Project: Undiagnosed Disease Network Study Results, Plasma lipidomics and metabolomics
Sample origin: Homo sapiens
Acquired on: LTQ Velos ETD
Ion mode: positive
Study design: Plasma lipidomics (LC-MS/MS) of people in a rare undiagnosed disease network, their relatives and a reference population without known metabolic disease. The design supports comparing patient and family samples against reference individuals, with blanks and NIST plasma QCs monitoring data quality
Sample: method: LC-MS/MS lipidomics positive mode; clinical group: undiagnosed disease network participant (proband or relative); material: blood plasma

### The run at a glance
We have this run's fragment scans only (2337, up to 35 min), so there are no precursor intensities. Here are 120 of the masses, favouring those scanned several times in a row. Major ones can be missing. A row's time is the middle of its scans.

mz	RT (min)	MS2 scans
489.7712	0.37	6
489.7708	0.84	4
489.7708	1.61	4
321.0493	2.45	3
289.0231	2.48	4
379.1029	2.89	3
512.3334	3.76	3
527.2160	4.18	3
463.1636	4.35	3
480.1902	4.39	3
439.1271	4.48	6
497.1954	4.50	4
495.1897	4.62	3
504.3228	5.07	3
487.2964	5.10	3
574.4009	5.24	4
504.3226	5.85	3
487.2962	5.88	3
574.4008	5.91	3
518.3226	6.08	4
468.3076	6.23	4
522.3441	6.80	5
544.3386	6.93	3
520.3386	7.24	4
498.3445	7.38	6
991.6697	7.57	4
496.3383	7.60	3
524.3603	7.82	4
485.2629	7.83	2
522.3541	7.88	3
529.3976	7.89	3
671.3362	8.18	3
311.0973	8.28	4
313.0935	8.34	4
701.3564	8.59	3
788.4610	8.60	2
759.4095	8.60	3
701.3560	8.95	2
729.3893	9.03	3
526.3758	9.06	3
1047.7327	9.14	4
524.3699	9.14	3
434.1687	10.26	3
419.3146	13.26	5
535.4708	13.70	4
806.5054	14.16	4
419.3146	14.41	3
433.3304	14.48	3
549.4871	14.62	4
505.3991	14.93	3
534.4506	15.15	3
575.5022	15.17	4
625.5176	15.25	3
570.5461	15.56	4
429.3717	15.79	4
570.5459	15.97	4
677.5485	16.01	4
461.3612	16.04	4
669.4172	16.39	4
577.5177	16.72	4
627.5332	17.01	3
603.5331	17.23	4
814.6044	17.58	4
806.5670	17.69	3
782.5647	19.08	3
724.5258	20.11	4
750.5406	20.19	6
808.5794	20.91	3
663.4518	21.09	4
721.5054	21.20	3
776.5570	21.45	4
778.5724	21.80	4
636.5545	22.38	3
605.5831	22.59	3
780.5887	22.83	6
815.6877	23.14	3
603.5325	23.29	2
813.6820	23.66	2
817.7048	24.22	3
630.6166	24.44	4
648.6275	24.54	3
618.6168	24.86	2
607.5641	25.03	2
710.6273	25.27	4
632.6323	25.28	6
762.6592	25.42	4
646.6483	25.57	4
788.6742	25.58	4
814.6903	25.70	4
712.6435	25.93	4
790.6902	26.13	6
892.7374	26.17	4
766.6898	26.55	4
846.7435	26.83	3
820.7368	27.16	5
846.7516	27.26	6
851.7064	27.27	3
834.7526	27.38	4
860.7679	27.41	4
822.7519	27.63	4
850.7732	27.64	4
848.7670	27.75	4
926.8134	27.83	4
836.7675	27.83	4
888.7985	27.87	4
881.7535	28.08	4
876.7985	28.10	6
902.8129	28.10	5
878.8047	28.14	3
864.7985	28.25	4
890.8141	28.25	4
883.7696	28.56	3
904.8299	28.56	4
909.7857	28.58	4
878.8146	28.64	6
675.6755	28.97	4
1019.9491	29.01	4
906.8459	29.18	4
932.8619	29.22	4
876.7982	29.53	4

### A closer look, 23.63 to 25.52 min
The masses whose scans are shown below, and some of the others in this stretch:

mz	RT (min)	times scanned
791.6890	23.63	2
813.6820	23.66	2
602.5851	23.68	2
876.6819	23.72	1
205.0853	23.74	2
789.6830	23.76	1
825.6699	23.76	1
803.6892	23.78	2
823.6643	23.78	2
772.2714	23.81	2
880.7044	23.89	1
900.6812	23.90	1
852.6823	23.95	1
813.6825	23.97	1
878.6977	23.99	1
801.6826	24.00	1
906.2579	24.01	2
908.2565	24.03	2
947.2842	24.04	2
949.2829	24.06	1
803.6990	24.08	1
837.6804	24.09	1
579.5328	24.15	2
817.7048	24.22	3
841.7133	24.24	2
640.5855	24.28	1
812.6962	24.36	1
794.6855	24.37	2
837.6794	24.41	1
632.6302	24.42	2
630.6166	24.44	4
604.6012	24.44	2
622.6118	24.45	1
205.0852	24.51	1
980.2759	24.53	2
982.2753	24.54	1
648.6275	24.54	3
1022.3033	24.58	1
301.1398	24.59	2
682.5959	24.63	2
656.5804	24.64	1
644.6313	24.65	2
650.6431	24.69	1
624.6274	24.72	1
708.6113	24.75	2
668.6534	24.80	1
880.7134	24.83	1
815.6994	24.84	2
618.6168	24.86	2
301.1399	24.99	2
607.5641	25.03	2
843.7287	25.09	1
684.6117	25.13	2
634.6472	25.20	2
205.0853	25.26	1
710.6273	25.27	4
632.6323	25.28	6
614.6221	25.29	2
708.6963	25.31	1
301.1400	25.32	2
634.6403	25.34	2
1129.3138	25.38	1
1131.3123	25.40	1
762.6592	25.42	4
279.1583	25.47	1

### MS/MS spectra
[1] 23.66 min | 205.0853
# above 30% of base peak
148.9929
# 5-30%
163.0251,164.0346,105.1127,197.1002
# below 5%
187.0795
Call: Tentative composition C12H13O3+. A better scan would help confirm this. Some main peaks are unassigned, so the spectrum may be mixed.

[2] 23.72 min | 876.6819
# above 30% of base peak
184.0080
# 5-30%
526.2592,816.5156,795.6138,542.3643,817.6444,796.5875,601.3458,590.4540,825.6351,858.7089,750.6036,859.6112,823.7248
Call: Likely the lipid PC O-44:6 (C52H94NO7P, [M+H]+). A better scan would help confirm this. (p = 0.75).
Assigned peaks: 590.4540 C32H65NO6P+ | 795.6138 C46H86NO7P+• | 817.6444 C50H90O6P+ (loss of C2H5NO)

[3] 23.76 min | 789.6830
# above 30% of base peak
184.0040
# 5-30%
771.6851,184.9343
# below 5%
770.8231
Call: Tentative composition C45H94N2O6P+. A better scan would help confirm this.

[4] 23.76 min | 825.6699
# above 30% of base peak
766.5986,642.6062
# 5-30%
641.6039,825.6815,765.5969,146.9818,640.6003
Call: Tentative composition C46H93N2NaO6P+. What was isolated is the M+2 isotope of that ion. (p = 0.64)

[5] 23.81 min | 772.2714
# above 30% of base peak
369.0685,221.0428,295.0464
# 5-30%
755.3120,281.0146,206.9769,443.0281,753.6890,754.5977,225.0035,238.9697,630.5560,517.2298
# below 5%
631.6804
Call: Likely siloxane background ion. A better scan would help confirm this. (p = 0.93)

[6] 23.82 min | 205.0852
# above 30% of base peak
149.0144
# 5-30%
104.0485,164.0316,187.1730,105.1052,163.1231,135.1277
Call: Tentative composition C12H13O3+. A better scan would help confirm this. Some main peaks are unassigned, so the spectrum may be mixed.

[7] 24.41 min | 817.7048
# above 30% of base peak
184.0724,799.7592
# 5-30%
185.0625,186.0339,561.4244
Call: A weak lead: SM 42:1;O2, C47H95N2O6P, [M+H]+. What was isolated is the M+2 isotope of that ion. (p = 0.63)

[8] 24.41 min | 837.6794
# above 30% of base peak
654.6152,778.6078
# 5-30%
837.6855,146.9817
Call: Likely the lipid SM 42:1;O2 (C47H95N2O6P, [M+Na]+). (p = 0.83).
Assigned peaks: 146.9817 C2H5NaO4P+ | 778.6078 C44H86NNaO6P+ (loss of C3H9N) | 837.6855 C47H95N2NaO6P+ (precursor)

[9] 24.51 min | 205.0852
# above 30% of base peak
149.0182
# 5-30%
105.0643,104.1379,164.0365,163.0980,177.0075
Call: Tentative composition C12H13O3+. A better scan would help confirm this. Some main peaks are unassigned, so the spectrum may be mixed.

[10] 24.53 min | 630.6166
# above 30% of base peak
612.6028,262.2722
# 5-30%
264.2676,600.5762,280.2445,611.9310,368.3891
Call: Tentative composition C42H80NO2+. A better scan would help confirm this.

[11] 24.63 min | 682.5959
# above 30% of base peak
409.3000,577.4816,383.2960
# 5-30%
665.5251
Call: Ion formula C41H80NO6+; adduct and structure open. A better scan would help confirm this. Some main peaks are unassigned, so the spectrum may be mixed.

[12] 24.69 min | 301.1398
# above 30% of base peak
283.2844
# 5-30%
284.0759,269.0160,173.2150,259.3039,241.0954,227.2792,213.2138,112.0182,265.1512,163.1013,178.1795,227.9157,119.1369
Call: Tentative composition C16H22NaO4+. A better scan would help confirm this.

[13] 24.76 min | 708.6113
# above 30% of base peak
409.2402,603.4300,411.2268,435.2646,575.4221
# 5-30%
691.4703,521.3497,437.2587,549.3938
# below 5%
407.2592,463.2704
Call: Ion formula C43H82NO6+; adduct and structure open. A better scan would help confirm this. Some main peaks are unassigned, so the spectrum may be mixed.

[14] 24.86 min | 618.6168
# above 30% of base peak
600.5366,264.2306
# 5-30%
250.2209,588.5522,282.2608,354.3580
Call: Ion formula C41H80NO2+; adduct and structure open. A better scan would help confirm this. Some main peaks are unassigned, so the spectrum may be mixed.

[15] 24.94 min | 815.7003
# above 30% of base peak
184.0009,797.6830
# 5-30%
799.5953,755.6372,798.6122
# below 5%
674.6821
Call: Likely the lipid SM 42:1;O2 (C47H95N2O6P, [M+H]+). A better scan would help confirm this. (p = 0.75).
Assigned peaks: 184.0009 C3H7NO6P+ | 674.6821 C45H88NO2+ (loss of C2H8NO4P)

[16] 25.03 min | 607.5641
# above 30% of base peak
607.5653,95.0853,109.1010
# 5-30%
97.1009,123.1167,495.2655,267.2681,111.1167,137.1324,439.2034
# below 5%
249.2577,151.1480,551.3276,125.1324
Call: C39H75O4+; most likely C39H76O5 as [M+H-H2O]+. No structure assigned. (p = 0.76). Likely class: Glycerolipids.
Assigned peaks: 95.0853 C7H11+ | 97.1009 C7H13+ | 109.1010 C8H13+ | 111.1167 C8H15+ | 123.1167 C9H15+ | 125.1324 C9H17+ | 137.1324 C10H17+ | 151.1480 C11H19+ | 249.2577 C18H33+ | 267.2681 C18H35O+ | 607.5653 C39H75O4+ (precursor)

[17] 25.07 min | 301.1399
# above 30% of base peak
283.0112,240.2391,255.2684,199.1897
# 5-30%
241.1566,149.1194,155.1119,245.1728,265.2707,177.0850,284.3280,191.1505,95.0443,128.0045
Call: Tentative composition C16H22NaO4+. A better scan would help confirm this.

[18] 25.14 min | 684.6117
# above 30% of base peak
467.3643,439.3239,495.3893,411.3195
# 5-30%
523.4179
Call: Tentative composition C41H82NO6+. Some main peaks are unassigned, so the spectrum may be mixed.

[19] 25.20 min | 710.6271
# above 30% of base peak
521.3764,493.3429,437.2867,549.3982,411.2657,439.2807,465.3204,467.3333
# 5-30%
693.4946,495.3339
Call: Ion formula C43H84NO6+; adduct and structure open. A better scan would help confirm this. Some main peaks are unassigned, so the spectrum may be mixed.

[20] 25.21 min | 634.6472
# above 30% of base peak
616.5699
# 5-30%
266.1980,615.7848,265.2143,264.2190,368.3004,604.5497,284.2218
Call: Ion formula C42H84NO2+; adduct and structure open. A better scan would help confirm this. Some main peaks are unassigned, so the spectrum may be mixed.

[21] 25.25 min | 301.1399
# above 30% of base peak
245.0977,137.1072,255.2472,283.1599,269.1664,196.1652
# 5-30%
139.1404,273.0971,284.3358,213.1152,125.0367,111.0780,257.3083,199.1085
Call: Tentative composition C16H22NaO4+. A better scan would help confirm this.

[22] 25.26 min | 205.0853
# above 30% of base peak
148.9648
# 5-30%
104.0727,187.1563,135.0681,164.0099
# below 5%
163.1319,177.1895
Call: Ion formula C12H13O3+; adduct and structure open. A better scan would help confirm this. Some main peaks are unassigned, so the spectrum may be mixed.

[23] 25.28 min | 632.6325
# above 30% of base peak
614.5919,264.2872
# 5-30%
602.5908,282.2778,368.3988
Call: Tentative composition C42H82NO2+. A better scan would help confirm this. Some main peaks are unassigned, so the spectrum may be mixed.

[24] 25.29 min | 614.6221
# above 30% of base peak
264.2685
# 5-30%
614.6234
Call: A weak lead: Cer 42:1;O2, C42H83NO3, [M+H-2H2O]+. (p = 0.59).
Assigned peaks: 264.2685 C18H34N+ | 614.6234 C42H80NO+ (precursor)

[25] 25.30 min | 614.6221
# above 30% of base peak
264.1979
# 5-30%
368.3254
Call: Tentative composition C42H80NO+. A better scan would help confirm this. Some main peaks are unassigned, so the spectrum may be mixed.

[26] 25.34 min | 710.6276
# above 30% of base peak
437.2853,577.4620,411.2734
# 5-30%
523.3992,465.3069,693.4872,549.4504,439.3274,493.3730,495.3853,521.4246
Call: Ion formula C43H84NO6+; adduct and structure open. A better scan would help confirm this. Some main peaks are unassigned, so the spectrum may be mixed.

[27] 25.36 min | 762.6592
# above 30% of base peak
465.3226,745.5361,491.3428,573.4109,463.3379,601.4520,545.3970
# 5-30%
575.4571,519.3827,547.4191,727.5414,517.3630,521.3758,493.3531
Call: Ion formula C47H88NO6+; adduct and structure open. A better scan would help confirm this. Some main peaks are unassigned, so the spectrum may be mixed.

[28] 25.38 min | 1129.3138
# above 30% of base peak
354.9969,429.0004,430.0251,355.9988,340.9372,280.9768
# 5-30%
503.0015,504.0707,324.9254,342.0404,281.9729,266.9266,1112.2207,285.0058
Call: Likely siloxane background ion. A better scan would help confirm this. (p = 0.93)

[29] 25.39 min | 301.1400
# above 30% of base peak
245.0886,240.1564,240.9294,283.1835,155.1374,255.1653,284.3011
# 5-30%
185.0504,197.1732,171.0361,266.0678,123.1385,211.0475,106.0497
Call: Tentative composition C16H22NaO4+. A better scan would help confirm this.

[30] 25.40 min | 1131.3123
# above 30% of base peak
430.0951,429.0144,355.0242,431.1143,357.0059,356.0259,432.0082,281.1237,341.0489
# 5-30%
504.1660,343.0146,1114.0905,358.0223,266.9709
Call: Tentative composition C50H60NaO28+. (p = 0.54).
Assigned peaks: 281.1237 C11H21O8+ | 357.0059 C11H10NaO12+ | 431.1143 C16H24NaO12+

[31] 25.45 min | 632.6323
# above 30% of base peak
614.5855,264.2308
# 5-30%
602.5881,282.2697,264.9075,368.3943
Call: Tentative composition C42H82NO2+. A better scan would help confirm this. Some main peaks are unassigned, so the spectrum may be mixed.

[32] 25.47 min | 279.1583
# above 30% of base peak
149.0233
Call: C16H23O4+; most likely C16H22O4 as [M+H]+. No structure assigned. (p = 0.72). Likely class: Benzene and substituted derivatives. A better scan would help confirm this.
Ranked candidates for C16H22O4 [M+H]+: 0.25 Dibutyl phthalate, CCCCOC(=O)c1ccccc1C(=O)OCCCC | 0.05 Diisobutyl phthalate, CC(C)COC(=O)c1ccccc1C(=O)OCC(C)C | 0.05 Octyl hydrogen phthalate, CCCCCCCCOC(=O)c1ccccc1C(=O)O | 0.65 not listed
Assigned peaks: 149.0233 C8H5O3+ (loss of C8H18O)

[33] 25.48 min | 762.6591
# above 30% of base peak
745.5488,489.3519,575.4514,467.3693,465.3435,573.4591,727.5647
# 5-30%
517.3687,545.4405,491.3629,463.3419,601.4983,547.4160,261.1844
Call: Ion formula C47H88NO6+; adduct and structure open. A better scan would help confirm this. Some main peaks are unassigned, so the spectrum may be mixed.

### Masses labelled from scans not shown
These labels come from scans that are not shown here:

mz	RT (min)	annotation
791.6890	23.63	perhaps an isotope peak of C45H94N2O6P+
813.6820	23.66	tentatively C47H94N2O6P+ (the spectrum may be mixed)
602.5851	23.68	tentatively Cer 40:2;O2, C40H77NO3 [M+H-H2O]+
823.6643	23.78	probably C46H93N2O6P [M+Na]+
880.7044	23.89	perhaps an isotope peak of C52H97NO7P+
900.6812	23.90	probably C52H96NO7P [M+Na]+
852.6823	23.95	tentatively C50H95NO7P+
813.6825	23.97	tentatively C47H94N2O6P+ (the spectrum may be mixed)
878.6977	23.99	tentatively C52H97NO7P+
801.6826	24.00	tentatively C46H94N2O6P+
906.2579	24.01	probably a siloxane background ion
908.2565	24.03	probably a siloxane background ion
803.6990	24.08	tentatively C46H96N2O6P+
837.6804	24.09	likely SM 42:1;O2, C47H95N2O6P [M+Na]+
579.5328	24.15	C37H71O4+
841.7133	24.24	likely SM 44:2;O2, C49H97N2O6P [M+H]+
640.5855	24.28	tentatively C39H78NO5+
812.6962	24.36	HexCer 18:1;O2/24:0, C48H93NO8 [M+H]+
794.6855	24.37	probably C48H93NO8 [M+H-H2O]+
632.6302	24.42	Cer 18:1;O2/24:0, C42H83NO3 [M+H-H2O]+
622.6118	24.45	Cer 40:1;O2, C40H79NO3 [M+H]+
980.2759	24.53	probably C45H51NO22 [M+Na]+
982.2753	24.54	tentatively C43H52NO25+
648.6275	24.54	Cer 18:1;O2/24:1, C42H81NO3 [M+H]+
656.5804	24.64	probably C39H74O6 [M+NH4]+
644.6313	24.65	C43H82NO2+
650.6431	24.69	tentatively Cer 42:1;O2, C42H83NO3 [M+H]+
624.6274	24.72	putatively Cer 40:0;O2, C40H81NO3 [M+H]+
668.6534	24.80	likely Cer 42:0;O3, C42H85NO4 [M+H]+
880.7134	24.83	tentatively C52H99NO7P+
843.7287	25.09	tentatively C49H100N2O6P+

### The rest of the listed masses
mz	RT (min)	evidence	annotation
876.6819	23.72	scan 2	likely PC O-44:6, C52H94NO7P [M+H]+
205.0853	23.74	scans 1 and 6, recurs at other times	tentatively C12H13O3+ (the spectrum may be mixed) (perhaps background, or a peak's tail)
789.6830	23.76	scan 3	tentatively C45H94N2O6P+
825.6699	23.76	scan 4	perhaps an isotope peak of C46H93N2NaO6P+
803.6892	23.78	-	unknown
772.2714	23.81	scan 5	probably a siloxane background ion
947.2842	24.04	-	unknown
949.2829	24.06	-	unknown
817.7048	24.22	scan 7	perhaps an isotope peak of C47H96N2O6P+
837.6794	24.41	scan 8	likely SM 42:1;O2, C47H95N2O6P [M+Na]+
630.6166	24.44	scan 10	tentatively C42H80NO2+
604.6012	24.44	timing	probably [M+H-H2O]+ of the molecule that gives 622.6118 (Cer 40:1;O2)
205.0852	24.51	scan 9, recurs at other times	tentatively C12H13O3+ (the spectrum may be mixed) (perhaps background, or a peak's tail)
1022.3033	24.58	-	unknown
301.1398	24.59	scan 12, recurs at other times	tentatively C16H22NaO4+ (perhaps background, or a peak's tail)
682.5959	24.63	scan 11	probably C41H80NO6+ (the spectrum may be mixed)
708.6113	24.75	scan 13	probably C43H82NO6+ (the spectrum may be mixed)
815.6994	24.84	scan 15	likely SM 42:1;O2, C47H95N2O6P [M+H]+
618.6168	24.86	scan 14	probably C41H80NO2+ (the spectrum may be mixed)
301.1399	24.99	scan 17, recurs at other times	tentatively C16H22NaO4+ (perhaps background, or a peak's tail)
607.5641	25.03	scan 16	probably C39H76O5 [M+H-H2O]+
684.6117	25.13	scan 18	tentatively C41H82NO6+ (the spectrum may be mixed)
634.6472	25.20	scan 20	probably C42H84NO2+ (the spectrum may be mixed)
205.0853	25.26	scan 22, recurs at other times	probably C12H13O3+ (the spectrum may be mixed) (perhaps background, or a peak's tail)
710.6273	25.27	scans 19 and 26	probably C43H84NO6+ (the spectrum may be mixed)
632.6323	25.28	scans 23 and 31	tentatively C42H82NO2+ (the spectrum may be mixed)
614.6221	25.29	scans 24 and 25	tentatively Cer 42:1;O2, C42H83NO3 [M+H-2H2O]+
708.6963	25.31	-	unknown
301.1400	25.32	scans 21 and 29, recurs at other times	tentatively C16H22NaO4+ (perhaps background, or a peak's tail)
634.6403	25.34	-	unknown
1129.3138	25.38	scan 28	probably a siloxane background ion
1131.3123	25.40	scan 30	tentatively C50H60NaO28+
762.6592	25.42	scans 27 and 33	probably C47H88NO6+ (the spectrum may be mixed)
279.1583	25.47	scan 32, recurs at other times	probably C16H22O4 [M+H]+ (perhaps background, or a peak's tail)

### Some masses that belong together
- At 24.45 min, 2 masses probably come from one molecule, Cer 40:1;O2 (C40H79NO3): 622.6118 [M+H]+ and 604.6012 [M+H-H2O]+.